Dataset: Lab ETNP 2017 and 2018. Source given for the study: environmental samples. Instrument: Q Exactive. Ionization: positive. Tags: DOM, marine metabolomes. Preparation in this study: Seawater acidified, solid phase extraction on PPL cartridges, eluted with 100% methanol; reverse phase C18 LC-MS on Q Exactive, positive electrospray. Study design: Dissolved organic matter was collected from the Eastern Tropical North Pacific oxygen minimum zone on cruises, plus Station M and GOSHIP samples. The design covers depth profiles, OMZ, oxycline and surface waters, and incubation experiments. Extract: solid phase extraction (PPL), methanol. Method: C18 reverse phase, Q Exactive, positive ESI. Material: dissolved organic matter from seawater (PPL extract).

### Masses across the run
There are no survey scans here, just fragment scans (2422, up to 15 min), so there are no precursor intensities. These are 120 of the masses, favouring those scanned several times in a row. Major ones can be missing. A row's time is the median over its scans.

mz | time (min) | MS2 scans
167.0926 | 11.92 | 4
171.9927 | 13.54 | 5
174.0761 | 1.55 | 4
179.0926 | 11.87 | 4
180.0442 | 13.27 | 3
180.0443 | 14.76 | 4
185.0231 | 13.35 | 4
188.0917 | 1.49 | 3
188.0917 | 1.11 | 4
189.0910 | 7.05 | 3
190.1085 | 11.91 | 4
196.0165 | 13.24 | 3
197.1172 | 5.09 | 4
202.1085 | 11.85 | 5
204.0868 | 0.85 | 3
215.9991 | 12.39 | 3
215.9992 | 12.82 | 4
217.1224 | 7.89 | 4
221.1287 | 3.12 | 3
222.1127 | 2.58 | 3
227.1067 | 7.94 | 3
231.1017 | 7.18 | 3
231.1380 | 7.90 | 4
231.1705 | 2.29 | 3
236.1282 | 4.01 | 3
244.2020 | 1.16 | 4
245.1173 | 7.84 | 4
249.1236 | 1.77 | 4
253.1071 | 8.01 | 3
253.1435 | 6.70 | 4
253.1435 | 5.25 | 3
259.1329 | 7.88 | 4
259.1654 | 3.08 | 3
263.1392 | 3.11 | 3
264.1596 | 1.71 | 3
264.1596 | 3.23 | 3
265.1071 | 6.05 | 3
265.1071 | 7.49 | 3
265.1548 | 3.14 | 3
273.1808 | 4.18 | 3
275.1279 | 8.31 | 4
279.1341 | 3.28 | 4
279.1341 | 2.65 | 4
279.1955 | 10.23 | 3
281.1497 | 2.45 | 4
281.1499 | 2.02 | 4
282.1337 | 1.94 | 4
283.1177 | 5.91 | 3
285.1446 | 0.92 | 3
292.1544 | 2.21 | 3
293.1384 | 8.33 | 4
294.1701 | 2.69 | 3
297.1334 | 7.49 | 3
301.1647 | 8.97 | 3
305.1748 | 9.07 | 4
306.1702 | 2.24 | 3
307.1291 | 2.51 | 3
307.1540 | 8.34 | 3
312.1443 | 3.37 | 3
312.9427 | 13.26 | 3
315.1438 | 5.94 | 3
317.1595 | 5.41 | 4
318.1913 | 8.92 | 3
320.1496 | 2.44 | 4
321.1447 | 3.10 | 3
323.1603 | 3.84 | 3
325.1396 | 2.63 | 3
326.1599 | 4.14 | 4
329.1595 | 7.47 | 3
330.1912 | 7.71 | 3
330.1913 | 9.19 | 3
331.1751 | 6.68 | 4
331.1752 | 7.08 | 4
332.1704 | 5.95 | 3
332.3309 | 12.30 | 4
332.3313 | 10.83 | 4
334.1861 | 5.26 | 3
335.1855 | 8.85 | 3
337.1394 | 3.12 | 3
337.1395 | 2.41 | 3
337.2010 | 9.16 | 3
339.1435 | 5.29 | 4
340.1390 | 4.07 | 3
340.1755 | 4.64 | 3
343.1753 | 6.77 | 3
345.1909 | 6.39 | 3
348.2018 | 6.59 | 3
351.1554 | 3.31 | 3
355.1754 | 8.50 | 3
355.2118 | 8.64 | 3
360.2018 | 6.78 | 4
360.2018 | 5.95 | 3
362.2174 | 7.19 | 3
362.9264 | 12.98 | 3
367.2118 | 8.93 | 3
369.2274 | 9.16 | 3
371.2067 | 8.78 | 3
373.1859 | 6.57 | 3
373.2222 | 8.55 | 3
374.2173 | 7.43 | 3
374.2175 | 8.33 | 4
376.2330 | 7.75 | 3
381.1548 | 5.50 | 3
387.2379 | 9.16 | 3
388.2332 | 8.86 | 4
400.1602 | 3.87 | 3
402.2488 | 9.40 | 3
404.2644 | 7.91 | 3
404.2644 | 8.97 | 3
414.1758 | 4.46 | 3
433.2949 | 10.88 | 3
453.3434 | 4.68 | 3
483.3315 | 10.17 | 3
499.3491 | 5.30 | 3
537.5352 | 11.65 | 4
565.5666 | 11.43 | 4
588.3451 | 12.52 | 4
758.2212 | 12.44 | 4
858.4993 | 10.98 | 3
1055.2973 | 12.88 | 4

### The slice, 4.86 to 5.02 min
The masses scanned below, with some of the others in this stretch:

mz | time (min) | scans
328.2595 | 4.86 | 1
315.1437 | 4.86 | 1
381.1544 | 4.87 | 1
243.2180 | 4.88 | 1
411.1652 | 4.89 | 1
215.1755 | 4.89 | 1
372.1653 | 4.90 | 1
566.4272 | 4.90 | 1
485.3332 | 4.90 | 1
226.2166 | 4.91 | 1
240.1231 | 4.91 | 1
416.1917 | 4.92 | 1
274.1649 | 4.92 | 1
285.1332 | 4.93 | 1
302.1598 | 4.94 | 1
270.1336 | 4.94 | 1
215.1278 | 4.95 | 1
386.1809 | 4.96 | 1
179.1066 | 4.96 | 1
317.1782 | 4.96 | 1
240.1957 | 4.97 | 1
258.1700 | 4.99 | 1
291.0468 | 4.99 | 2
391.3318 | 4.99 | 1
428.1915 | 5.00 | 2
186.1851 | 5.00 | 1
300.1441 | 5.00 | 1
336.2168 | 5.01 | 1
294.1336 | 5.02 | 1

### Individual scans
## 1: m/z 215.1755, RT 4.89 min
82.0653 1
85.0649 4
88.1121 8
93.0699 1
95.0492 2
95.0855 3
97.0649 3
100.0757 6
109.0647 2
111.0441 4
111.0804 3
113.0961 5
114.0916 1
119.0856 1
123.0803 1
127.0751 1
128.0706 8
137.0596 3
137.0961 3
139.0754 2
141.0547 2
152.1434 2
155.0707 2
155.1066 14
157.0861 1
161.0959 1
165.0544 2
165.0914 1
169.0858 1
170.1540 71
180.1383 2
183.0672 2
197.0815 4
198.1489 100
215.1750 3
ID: [M+H]+ of C11H22N2O2; best candidate, uncertain: N'-pentylhexanediamide, CCCCCNC(=O)CCCCC(N)=O. Likely class: Fatty Acyls.
Annotated peaks:
- m/z 215.1750 C11H23N2O2+ precursor
- m/z 198.1489 C11H20NO2+ (NH3 lost)
- m/z 170.1540 C10H20NO+ (CH3NO lost)
- m/z 155.1066 C9H15O2+ (C2H8N2 lost)
- m/z 128.0706 C6H10NO2+ (C5H13N lost)
- m/z 113.0961 C7H13O+ (C4H10N2O lost)
- m/z 111.0441 C6H7O2+
- m/z 100.0757 C5H10NO+ (C6H13NO lost)
- m/z 88.1121 C5H14N+ (C6H9NO2 lost)
- m/z 85.0649 C5H9O+ (C6H14N2O lost)
Candidates for C11H22N2O2 [M+H]+, with the chance of each:
- N'-pentylhexanediamide, CCCCCNC(=O)CCCCC(N)=O: 53%
- N'-(3-methylbutyl)hexanediamide, CC(C)CCNC(=O)CCCCC(N)=O: 9%
- something else: 38%

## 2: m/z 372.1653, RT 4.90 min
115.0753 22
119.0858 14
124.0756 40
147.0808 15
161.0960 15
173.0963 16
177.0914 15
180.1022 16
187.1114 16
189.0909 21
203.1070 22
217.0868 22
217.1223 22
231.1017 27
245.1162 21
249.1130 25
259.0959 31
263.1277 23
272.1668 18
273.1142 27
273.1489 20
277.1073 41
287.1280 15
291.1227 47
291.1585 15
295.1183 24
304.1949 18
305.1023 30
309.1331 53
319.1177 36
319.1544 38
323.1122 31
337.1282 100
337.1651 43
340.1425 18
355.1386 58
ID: Ion formula C17H26NO8+; adduct and structure open.
Annotated peaks:
- m/z 355.1386 C17H23O8+ (NH3 lost)
- m/z 337.1282 C17H21O7+ (H2O + NH3 lost)
- m/z 323.1122 C16H19O7+
- m/z 319.1177 C17H19O6+ (2 H2O + NH3 lost)
- m/z 309.1331 C16H21O6+ (CH5NO2 lost)
- m/z 305.1023 C16H17O6+
- m/z 295.1183 C15H19O6+ (C2H7NO2 lost)
- m/z 291.1227 C16H19O5+
- m/z 277.1073 C15H17O5+
- m/z 263.1277 C15H19O4+ (C2H7NO4 lost)
- m/z 259.0959 C15H15O4+
- m/z 249.1130 C14H17O4+ (C3H9NO4 lost)
- m/z 231.1017 C14H15O3+
- m/z 217.1223 C14H17O2+ (C3H9NO6 lost)
- m/z 203.1070 C13H15O2+ (C4H11NO6 lost)
- m/z 189.0909 C12H13O2+ (C5H13NO6 lost)
- m/z 187.1114 C13H15O+ (C4H11NO7 lost)
- m/z 180.1022 C10H14NO2+ (C7H12O6 lost)
- m/z 177.0914 C11H13O2+ (C6H13NO6 lost)
- m/z 173.0963 C12H13O+ (C5H13NO7 lost)
- m/z 161.0960 C11H13O+
- m/z 147.0808 C10H11O+
- m/z 119.0858 C9H11+
- m/z 115.0753 C6H11O2+

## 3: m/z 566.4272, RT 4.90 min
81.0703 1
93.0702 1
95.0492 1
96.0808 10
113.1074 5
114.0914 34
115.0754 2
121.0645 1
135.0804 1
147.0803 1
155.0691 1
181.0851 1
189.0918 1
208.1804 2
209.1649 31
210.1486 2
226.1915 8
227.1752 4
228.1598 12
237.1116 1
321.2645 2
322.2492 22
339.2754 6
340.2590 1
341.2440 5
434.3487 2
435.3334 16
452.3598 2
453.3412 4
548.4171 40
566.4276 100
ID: [M+H]+ of C30H55N5O5; best candidate, uncertain: O=C1CCCCCNC(=O)CCCCCNC(=O)CCCCCNC(=O)CCCCCNC(=O)CCCCCN1.
Annotated peaks:
- m/z 566.4276 C30H56N5O5+ precursor
- m/z 548.4171 C30H54N5O4+ (H2O lost)
- m/z 452.3598 C24H46N5O3+ (C6H10O2 lost)
- m/z 435.3334 C24H43N4O3+ (C6H13NO2 lost)
- m/z 434.3487 C24H44N5O2+ (C6H12O3 lost)
- m/z 341.2440 C18H33N2O4+
- m/z 339.2754 C18H35N4O2+
- m/z 322.2492 C18H32N3O2+
- m/z 228.1598 C12H22NO3+
- m/z 227.1752 C12H23N2O2+
- m/z 226.1915 C12H24N3O+
- m/z 209.1649 C12H21N2O+
- m/z 208.1804 C12H22N3+
- m/z 114.0914 C6H12NO+
- m/z 113.1074 C6H13N2+
- m/z 96.0808 C6H10N+
Candidates for C30H55N5O5 [M+H]+, with the chance of each:
- O=C1CCCCCNC(=O)CCCCCNC(=O)CCCCCNC(=O)CCCCCNC(=O)CCCCCN1: 58%
- something else: 42%

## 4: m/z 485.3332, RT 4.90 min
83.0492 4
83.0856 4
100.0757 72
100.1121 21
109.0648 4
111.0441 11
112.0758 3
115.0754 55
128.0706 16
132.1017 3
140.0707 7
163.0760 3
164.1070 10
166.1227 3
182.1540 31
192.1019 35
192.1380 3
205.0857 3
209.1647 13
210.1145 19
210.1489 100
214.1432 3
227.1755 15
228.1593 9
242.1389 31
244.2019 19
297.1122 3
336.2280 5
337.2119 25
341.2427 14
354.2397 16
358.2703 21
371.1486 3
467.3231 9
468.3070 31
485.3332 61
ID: Ion C24H45N4O6+, likely [M+H]+ of C24H44N4O6; structure open.
Annotated peaks:
- m/z 485.3332 C24H45N4O6+ precursor
- m/z 468.3070 C24H42N3O6+ (NH3 lost)
- m/z 467.3231 C24H43N4O5+ (H2O lost)
- m/z 358.2703 C18H36N3O4+ (C6H9NO2 lost)
- m/z 354.2397 C18H32N3O4+ (C6H13NO2 lost)
- m/z 341.2427 C18H33N2O4+ (C6H12N2O2 lost)
- m/z 337.2119 C18H29N2O4+ (C6H16N2O2 lost)
- m/z 336.2280 C18H30N3O3+ (C6H15NO3 lost)
- m/z 244.2019 C12H26N3O2+
- m/z 242.1389 C12H20NO4+
- m/z 228.1593 C12H22NO3+
- m/z 227.1755 C12H23N2O2+
- m/z 210.1489 C12H20NO2+
- m/z 210.1145 C14H14N2+•
- m/z 209.1647 C12H21N2O+
- m/z 192.1019 C11H14NO2+
- m/z 182.1540 C11H20NO+
- m/z 164.1070 C10H14NO+
- m/z 140.0707 C7H10NO2+
- m/z 128.0706 C6H10NO2+
- m/z 115.0754 C6H11O2+
- m/z 111.0441 C6H7O2+
- m/z 109.0648 C7H9O+
- m/z 100.1121 C6H14N+
- m/z 100.0757 C5H10NO+

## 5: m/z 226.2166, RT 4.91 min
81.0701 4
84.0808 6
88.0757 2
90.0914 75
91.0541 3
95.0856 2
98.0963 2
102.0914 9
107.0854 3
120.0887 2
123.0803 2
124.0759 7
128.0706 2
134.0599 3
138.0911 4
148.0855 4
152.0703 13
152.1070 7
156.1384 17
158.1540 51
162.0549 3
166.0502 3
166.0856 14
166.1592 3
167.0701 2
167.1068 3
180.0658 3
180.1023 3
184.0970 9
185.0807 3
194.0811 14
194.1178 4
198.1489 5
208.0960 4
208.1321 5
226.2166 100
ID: Ion formula C14H28NO+; adduct and structure open.
Annotated peaks:
- m/z 226.2166 C14H28NO+ precursor
- m/z 166.1592 C11H20N+ (C3H8O lost)
- m/z 158.1540 C9H20NO+ (C5H8 lost)
- m/z 156.1384 C9H18NO+ (C5H10 lost)
- m/z 102.0914 C5H12NO+ (C9H16 lost)
- m/z 90.0914 C4H12NO+ (C10H16 lost)
- m/z 84.0808 C5H10N+ (C9H18O lost)
- m/z 81.0701 C6H9+ (C8H19NO lost)

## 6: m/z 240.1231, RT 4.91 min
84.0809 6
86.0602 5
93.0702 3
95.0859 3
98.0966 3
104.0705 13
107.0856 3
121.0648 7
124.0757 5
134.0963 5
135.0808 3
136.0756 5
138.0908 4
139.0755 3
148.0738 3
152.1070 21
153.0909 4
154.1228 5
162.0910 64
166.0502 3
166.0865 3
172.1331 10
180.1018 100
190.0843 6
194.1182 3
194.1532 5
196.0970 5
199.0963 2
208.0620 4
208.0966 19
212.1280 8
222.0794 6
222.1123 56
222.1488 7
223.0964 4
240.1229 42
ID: Ion formula C12H18NO4+; adduct and structure open. May be an in-source fragment.
Annotated peaks:
- m/z 240.1229 C12H18NO4+ precursor
- m/z 222.1123 C12H16NO3+ (H2O lost)
- m/z 212.1280 C11H18NO3+ (CO lost)
- m/z 208.0966 C11H14NO3+ (CH4O lost)
- m/z 196.0970 C10H14NO3+ (C2H4O lost)
- m/z 180.1018 C10H14NO2+ (C2H4O2 lost)
- m/z 162.0910 C10H12NO+ (C2H6O3 lost)
- m/z 154.1228 C9H16NO+ (C3H2O3 lost)
- m/z 153.0909 C9H13O2+ (C3H5NO2 lost)
- m/z 152.1070 C9H14NO+ (C3H4O3 lost)
- m/z 136.0756 C8H10NO+ (C4H8O3 lost)
- m/z 134.0963 C9H12N+ (C3H6O4 lost)
- m/z 124.0757 C7H10NO+ (C5H8O3 lost)
- m/z 121.0648 C8H9O+ (C4H9NO3 lost)
- m/z 104.0705 C4H10NO2+ (C8H8O2 lost)
- m/z 86.0602 C4H8NO+ (C8H10O3 lost)
- m/z 84.0809 C5H10N+ (C7H8O4 lost)

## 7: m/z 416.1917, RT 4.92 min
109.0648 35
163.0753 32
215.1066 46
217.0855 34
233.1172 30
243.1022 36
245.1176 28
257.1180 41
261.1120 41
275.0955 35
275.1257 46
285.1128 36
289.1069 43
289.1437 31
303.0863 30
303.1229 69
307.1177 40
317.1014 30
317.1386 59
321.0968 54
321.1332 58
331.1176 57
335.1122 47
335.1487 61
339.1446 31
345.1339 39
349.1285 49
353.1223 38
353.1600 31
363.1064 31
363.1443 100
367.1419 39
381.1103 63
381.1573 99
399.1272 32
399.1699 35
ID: Ion C19H30NO9+, likely [M+NH4]+ of C19H26O9; structure open.
Annotated peaks:
- m/z 363.1443 C19H23O7+ (2 H2O + NH3 lost)
- m/z 353.1600 C18H25O7+ (CH5NO2 lost)
- m/z 353.1223 C17H21O8+
- m/z 349.1285 C18H21O7+
- m/z 345.1339 C19H21O6+
- m/z 339.1446 C17H23O7+ (C2H7NO2 lost)
- m/z 335.1487 C18H23O6+
- m/z 335.1122 C17H19O7+
- m/z 331.1176 C18H19O6+
- m/z 321.1332 C17H21O6+
- m/z 321.0968 C16H17O7+
- m/z 317.1386 C18H21O5+
- m/z 317.1014 C17H17O6+
- m/z 307.1177 C16H19O6+
- m/z 303.1229 C17H19O5+
- m/z 303.0863 C16H15O6+
- m/z 289.1437 C17H21O4+
- m/z 289.1069 C16H17O5+
- m/z 285.1128 C17H17O4+
- m/z 257.1180 C16H17O3+
- m/z 233.1172 C14H17O3+ (C5H13NO6 lost)
- m/z 217.0855 C13H13O3+
- m/z 215.1066 C14H15O2+
- m/z 163.0753 C10H11O2+
- m/z 109.0648 C7H9O+

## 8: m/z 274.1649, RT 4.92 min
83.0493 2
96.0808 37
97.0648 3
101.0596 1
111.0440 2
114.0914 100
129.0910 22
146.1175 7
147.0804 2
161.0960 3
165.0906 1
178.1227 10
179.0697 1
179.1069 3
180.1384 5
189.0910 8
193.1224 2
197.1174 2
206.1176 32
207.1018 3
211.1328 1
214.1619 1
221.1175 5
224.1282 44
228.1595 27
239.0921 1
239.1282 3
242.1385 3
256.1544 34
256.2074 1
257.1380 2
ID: [M+H]+ of C13H23NO5; best candidate, uncertain: 6-[(6-methoxy-6-oxohexyl)amino]-6-oxohexanoic acid, COC(=O)CCCCCNC(=O)CCCCC(=O)O. Likely class: Fatty Acyls.
Annotated peaks:
- m/z 256.1544 C13H22NO4+ (H2O lost)
- m/z 228.1595 C12H22NO3+ (CH2O2 lost)
- m/z 224.1282 C12H18NO3+
- m/z 221.1175 C13H17O3+ (2 H2O + NH3 lost)
- m/z 206.1176 C12H16NO2+
- m/z 189.0910 C12H13O2+
- m/z 180.1384 C11H18NO+ (C2H6O4 lost)
- m/z 178.1227 C11H16NO+
- m/z 146.1175 C7H16NO2+ (C6H8O3 lost)
- m/z 129.0910 C7H13O2+ (C6H11NO3 lost)
- m/z 114.0914 C6H12NO+ (C7H12O4 lost)
- m/z 96.0808 C6H10N+ (C7H14O5 lost)
Candidates for C13H23NO5 [M+H]+, with the chance of each:
- 6-[(6-methoxy-6-oxohexyl)amino]-6-oxohexanoic acid, COC(=O)CCCCCNC(=O)CCCCC(=O)O: 67%
- something else: 33%

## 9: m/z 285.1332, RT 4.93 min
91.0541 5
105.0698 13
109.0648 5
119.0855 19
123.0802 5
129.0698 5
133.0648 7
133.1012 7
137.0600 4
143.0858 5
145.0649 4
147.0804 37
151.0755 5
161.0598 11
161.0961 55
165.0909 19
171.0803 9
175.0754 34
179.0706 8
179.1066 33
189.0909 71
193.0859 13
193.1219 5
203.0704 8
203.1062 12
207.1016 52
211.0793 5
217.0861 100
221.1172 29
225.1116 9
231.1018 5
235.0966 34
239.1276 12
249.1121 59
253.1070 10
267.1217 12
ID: Ion C14H21O6+, likely [M+H]+ of C14H20O6; structure open.
Annotated peaks:
- m/z 253.1070 C13H17O5+ (CH4O lost)
- m/z 249.1121 C14H17O4+ (2 H2O lost)
- m/z 239.1276 C13H19O4+ (CH2O2 lost)
- m/z 235.0966 C13H15O4+
- m/z 231.1018 C14H15O3+ (3 H2O lost)
- m/z 225.1116 C12H17O4+ (C2H4O2 lost)
- m/z 221.1172 C13H17O3+ (CH2O2 + H2O lost)
- m/z 217.0861 C13H13O3+
- m/z 207.1016 C12H15O3+ (C2H6O3 lost)
- m/z 203.1062 C13H15O2+
- m/z 203.0704 C12H11O3+
- m/z 193.1219 C12H17O2+ (C2H4O4 lost)
- m/z 193.0859 C11H13O3+ (C3H8O3 lost)
- m/z 189.0909 C12H13O2+
- m/z 179.1066 C11H15O2+ (C3H6O4 lost)
- m/z 179.0706 C10H11O3+ (C4H10O3 lost)
- m/z 175.0754 C11H11O2+
- m/z 171.0803 C12H11O+
- m/z 165.0909 C10H13O2+ (C4H8O4 lost)
- m/z 161.0961 C11H13O+ (C3H8O5 lost)
- m/z 151.0755 C9H11O2+ (C5H10O4 lost)
- m/z 147.0804 C10H11O+ (C4H10O5 lost)
- m/z 145.0649 C10H9O+
- m/z 143.0858 C11H11+
- m/z 133.1012 C10H13+ (C4H8O6 lost)
- m/z 133.0648 C9H9O+ (C5H12O5 lost)
- m/z 129.0698 C10H9+
- m/z 123.0802 C8H11O+ (C6H10O5 lost)
- m/z 119.0855 C9H11+ (C5H10O6 lost)
- m/z 109.0648 C7H9O+ (C7H12O5 lost)
- m/z 105.0698 C8H9+ (C6H12O6 lost)
- m/z 91.0541 C7H7+ (C7H14O6 lost)

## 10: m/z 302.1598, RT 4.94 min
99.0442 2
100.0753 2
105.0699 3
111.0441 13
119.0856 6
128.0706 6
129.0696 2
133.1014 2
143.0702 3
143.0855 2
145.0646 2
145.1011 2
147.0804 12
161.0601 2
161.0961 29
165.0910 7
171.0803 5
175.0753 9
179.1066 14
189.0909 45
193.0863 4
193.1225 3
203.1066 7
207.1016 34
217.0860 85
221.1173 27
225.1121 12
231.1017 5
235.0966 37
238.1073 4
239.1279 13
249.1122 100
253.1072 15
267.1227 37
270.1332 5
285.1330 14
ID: Ion C14H24NO6+, likely [M+NH4]+ of C14H20O6; structure open.
Annotated peaks:
- m/z 285.1330 C14H21O6+ (NH3 lost)
- m/z 270.1332 C13H20NO5+ (CH4O lost)
- m/z 267.1227 C14H19O5+ (H2O + NH3 lost)
- m/z 253.1072 C13H17O5+
- m/z 249.1122 C14H17O4+ (2 H2O + NH3 lost)
- m/z 239.1279 C13H19O4+ (CH5NO2 lost)
- m/z 235.0966 C13H15O4+
- m/z 231.1017 C14H15O3+
- m/z 225.1121 C12H17O4+ (C2H7NO2 lost)
- m/z 221.1173 C13H17O3+
- m/z 217.0860 C13H13O3+
- m/z 207.1016 C12H15O3+
- m/z 203.1066 C13H15O2+
- m/z 189.0909 C12H13O2+
- m/z 179.1066 C11H15O2+ (C3H9NO4 lost)
- m/z 175.0753 C11H11O2+
- m/z 171.0803 C12H11O+
- m/z 165.0910 C10H13O2+ (C4H11NO4 lost)
- m/z 161.0961 C11H13O+
- m/z 147.0804 C10H11O+
- m/z 119.0856 C9H11+ (C5H13NO6 lost)
- m/z 111.0441 C6H7O2+ (C8H17NO4 lost)

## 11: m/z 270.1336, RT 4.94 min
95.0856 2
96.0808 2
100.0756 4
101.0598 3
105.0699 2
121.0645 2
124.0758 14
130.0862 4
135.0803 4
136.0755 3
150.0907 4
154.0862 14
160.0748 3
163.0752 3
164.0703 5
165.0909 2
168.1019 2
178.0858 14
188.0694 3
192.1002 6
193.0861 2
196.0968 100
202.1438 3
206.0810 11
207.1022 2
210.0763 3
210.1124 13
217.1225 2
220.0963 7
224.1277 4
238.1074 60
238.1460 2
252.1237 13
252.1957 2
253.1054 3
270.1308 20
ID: Ion formula C13H20NO5+; adduct and structure open.
Annotated peaks:
- m/z 270.1308 C13H20NO5+ precursor
- m/z 252.1237 C13H18NO4+ (H2O lost)
- m/z 238.1074 C12H16NO4+ (CH4O lost)
- m/z 224.1277 C12H18NO3+ (CH2O2 lost)
- m/z 220.0963 C12H14NO3+
- m/z 210.1124 C11H16NO3+ (C2H4O2 lost)
- m/z 206.0810 C11H12NO3+
- m/z 196.0968 C10H14NO3+ (C3H6O2 lost)
- m/z 178.0858 C10H12NO2+ (C3H8O3 lost)
- m/z 164.0703 C9H10NO2+ (C4H10O3 lost)
- m/z 154.0862 C8H12NO2+ (C5H8O3 lost)
- m/z 150.0907 C9H12NO+ (C4H8O4 lost)
- m/z 130.0862 C6H12NO2+ (C7H8O3 lost)
- m/z 124.0758 C7H10NO+ (C6H10O4 lost)

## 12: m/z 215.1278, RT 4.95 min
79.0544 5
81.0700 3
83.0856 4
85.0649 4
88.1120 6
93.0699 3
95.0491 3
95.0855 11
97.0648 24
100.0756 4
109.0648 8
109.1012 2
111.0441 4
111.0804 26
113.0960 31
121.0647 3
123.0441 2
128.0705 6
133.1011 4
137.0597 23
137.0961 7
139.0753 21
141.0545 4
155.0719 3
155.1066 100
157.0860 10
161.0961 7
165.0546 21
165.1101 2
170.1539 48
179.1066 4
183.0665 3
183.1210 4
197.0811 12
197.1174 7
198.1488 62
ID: Ion C11H19O4+, likely [M+H]+ of C11H18O4; structure open.
Annotated peaks:
- m/z 197.1174 C11H17O3+ (H2O lost)
- m/z 161.0961 C11H13O+ (3 H2O lost)
- m/z 157.0860 C8H13O3+ (C3H6O lost)
- m/z 155.1066 C9H15O2+ (C2H4O2 lost)
- m/z 141.0545 C7H9O3+ (C4H10O lost)
- m/z 139.0753 C8H11O2+ (C3H8O2 lost)
- m/z 137.0961 C9H13O+ (C2H6O3 lost)
- m/z 137.0597 C8H9O2+
- m/z 133.1011 C10H13+
- m/z 113.0960 C7H13O+ (C4H6O3 lost)
- m/z 111.0804 C7H11O+ (C4H8O3 lost)
- m/z 109.0648 C7H9O+ (C4H10O3 lost)
- m/z 97.0648 C6H9O+ (C5H10O3 lost)
- m/z 95.0855 C7H11+ (C4H8O4 lost)
- m/z 79.0544 C6H7+ (C5H12O4 lost)

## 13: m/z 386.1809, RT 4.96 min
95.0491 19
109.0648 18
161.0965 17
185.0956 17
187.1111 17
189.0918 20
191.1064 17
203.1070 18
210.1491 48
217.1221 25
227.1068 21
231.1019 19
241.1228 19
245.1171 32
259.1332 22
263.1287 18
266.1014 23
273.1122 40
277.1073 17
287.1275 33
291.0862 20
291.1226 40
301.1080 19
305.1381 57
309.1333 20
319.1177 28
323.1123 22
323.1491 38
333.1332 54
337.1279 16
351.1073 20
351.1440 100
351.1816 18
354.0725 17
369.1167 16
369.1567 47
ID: Ion formula C18H28NO8+; adduct and structure open.
Annotated peaks:
- m/z 351.1440 C18H23O7+ (H2O + NH3 lost)
- m/z 337.1279 C17H21O7+
- m/z 333.1332 C18H21O6+ (2 H2O + NH3 lost)
- m/z 323.1491 C17H23O6+ (CH5NO2 lost)
- m/z 323.1123 C16H19O7+
- m/z 319.1177 C17H19O6+
- m/z 309.1333 C16H21O6+ (C2H7NO2 lost)
- m/z 305.1381 C17H21O5+
- m/z 301.1080 C17H17O5+
- m/z 291.1226 C16H19O5+
- m/z 291.0862 C15H15O6+
- m/z 287.1275 C17H19O4+
- m/z 277.1073 C15H17O5+
- m/z 273.1122 C16H17O4+
- m/z 266.1014 C13H16NO5+ (C5H12O3 lost)
- m/z 263.1287 C15H19O4+ (C3H9NO4 lost)
- m/z 259.1332 C16H19O3+
- m/z 245.1171 C15H17O3+
- m/z 241.1228 C16H17O2+
- m/z 227.1068 C15H15O2+
- m/z 217.1221 C14H17O2+ (C4H11NO6 lost)
- m/z 210.1491 C12H20NO2+ (C6H8O6 lost)
- m/z 203.1070 C13H15O2+ (C5H13NO6 lost)
- m/z 191.1064 C12H15O2+ (C6H13NO6 lost)
- m/z 189.0918 C12H13O2+ (C6H15NO6 lost)
- m/z 187.1111 C13H15O+ (C5H13NO7 lost)
- m/z 185.0956 C13H13O+
- m/z 161.0965 C11H13O+
- m/z 109.0648 C7H9O+
- m/z 95.0491 C6H7O+

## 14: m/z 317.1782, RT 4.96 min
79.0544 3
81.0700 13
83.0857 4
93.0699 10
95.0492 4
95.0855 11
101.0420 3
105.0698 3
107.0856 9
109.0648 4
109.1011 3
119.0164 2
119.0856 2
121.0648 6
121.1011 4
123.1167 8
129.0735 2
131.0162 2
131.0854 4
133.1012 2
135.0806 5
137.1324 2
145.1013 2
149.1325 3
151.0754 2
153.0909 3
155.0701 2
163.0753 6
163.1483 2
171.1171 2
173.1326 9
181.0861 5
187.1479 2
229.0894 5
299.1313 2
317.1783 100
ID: Ranked ion formulas (unconfirmed): C16H29O4S+, score 0.56. The first would be C16H28O4S as [M+H]+. Under C16H29O4S+: fragments: 229.0894 C11H17O3S+, 187.1479 C14H19+, 181.0861 C10H13O3+, 173.1326 C13H17+, 171.1171 C13H15+, 163.1483 C12H19+, 163.0753 C10H11O2+, 155.0701 C8H11O3+, 153.0909 C9H13O2+, 151.0754 C9H11O2+, 149.1325 C11H17+, 145.1013 C11H13+, 137.1324 C10H17+, 135.0806 C9H11O+, 133.1012 C10H13+, 131.0854 C10H11+, 131.0162 C5H7O2S+, 129.0735 C7H13S+, 123.1167 C9H15+, 121.1011 C9H13+, 121.0648 C8H9O+, 119.0856 C9H11+, 119.0164 C4H7O2S+, 109.1011 C8H13+, 109.0648 C7H9O+, 107.0856 C8H11+, 105.0698 C8H9+, 101.0420 C5H9S+, 95.0855 C7H11+, 95.0492 C6H7O+, 93.0699 C7H9+, 83.0857 C6H11+, 81.0700 C6H9+, 79.0544 C6H7+.

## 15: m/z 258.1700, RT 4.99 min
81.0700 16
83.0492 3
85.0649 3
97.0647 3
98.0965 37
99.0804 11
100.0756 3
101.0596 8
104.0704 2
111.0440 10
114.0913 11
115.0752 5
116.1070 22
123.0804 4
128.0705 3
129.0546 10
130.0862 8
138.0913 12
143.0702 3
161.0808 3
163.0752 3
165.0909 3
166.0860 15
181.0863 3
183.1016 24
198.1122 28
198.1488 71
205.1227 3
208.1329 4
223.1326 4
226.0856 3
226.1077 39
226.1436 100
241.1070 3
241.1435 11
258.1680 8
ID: Ion C13H24NO4+, likely [M+H]+ of C13H23NO4; structure open.
Annotated peaks:
- m/z 258.1680 C13H24NO4+ precursor
- m/z 241.1435 C13H21O4+ (NH3 lost)
- m/z 226.1436 C12H20NO3+ (CH4O lost)
- m/z 223.1326 C13H19O3+ (H2O + NH3 lost)
- m/z 198.1488 C11H20NO2+ (C2H4O2 lost)
- m/z 198.1122 C10H16NO3+ (C3H8O lost)
- m/z 183.1016 C10H15O3+ (C3H9NO lost)
- m/z 138.0913 C8H12NO+ (C5H12O3 lost)
- m/z 130.0862 C6H12NO2+ (C7H12O2 lost)
- m/z 129.0546 C6H9O3+ (C7H15NO lost)
- m/z 116.1070 C6H14NO+ (C7H10O3 lost)
- m/z 115.0752 C6H11O2+ (C7H13NO2 lost)
- m/z 114.0913 C6H12NO+ (C7H12O3 lost)
- m/z 111.0440 C6H7O2+ (C7H17NO2 lost)
- m/z 101.0596 C5H9O2+ (C8H15NO2 lost)
- m/z 99.0804 C6H11O+ (C7H13NO3 lost)
- m/z 98.0965 C6H12N+ (C7H12O4 lost)
- m/z 81.0700 C6H9+ (C7H15NO4 lost)

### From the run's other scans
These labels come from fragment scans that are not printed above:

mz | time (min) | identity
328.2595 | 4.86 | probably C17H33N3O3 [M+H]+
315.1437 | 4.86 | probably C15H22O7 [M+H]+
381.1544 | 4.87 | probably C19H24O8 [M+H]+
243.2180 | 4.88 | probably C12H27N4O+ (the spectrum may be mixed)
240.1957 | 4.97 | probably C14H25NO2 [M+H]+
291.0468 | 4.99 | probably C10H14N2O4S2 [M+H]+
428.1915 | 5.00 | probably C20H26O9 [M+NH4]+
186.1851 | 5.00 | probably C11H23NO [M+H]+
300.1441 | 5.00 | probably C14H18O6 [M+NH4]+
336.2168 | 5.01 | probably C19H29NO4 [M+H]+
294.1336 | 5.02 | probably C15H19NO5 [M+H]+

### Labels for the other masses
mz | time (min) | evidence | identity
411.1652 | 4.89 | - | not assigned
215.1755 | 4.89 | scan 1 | tentatively N'-pentylhexanediamide, C11H22N2O2 [M+H]+
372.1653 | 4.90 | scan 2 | C17H26NO8+
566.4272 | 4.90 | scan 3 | tentatively O=C1CCCCCNC(=O)CCCCCNC(=O)CCCCCNC(=O)CCCCCNC(=O)CCCCCN1, C30H55N5O5 [M+H]+, usually a lab contaminant
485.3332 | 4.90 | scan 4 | probably C24H44N4O6 [M+H]+
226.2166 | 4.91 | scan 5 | C14H28NO+
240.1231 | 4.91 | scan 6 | C12H18NO4+
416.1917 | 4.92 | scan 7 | probably C19H26O9 [M+NH4]+
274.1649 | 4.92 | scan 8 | tentatively 6-[(6-methoxy-6-oxohexyl)amino]-6-oxohexanoic acid, C13H23NO5 [M+H]+, usually a lab contaminant
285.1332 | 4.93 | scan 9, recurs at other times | probably C14H20O6 [M+H]+ (perhaps background, or a peak's tail)
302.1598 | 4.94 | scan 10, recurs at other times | probably C14H20O6 [M+NH4]+ (perhaps background, or a peak's tail)
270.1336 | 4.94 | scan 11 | C13H20NO5+
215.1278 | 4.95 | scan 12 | probably C11H18O4 [M+H]+
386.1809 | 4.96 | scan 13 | C18H28NO8+
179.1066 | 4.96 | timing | probably [M+H-2H2O]+ of the molecule that gives 215.1278 (C11H18O4)
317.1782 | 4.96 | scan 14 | not assigned
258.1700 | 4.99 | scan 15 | probably C13H23NO4 [M+H]+
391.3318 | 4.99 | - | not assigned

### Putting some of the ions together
- At 4.95 min, 2 masses probably come from one molecule, C11H18O4: 215.1278 [M+H]+ and 179.1066 [M+H-2H2O]+.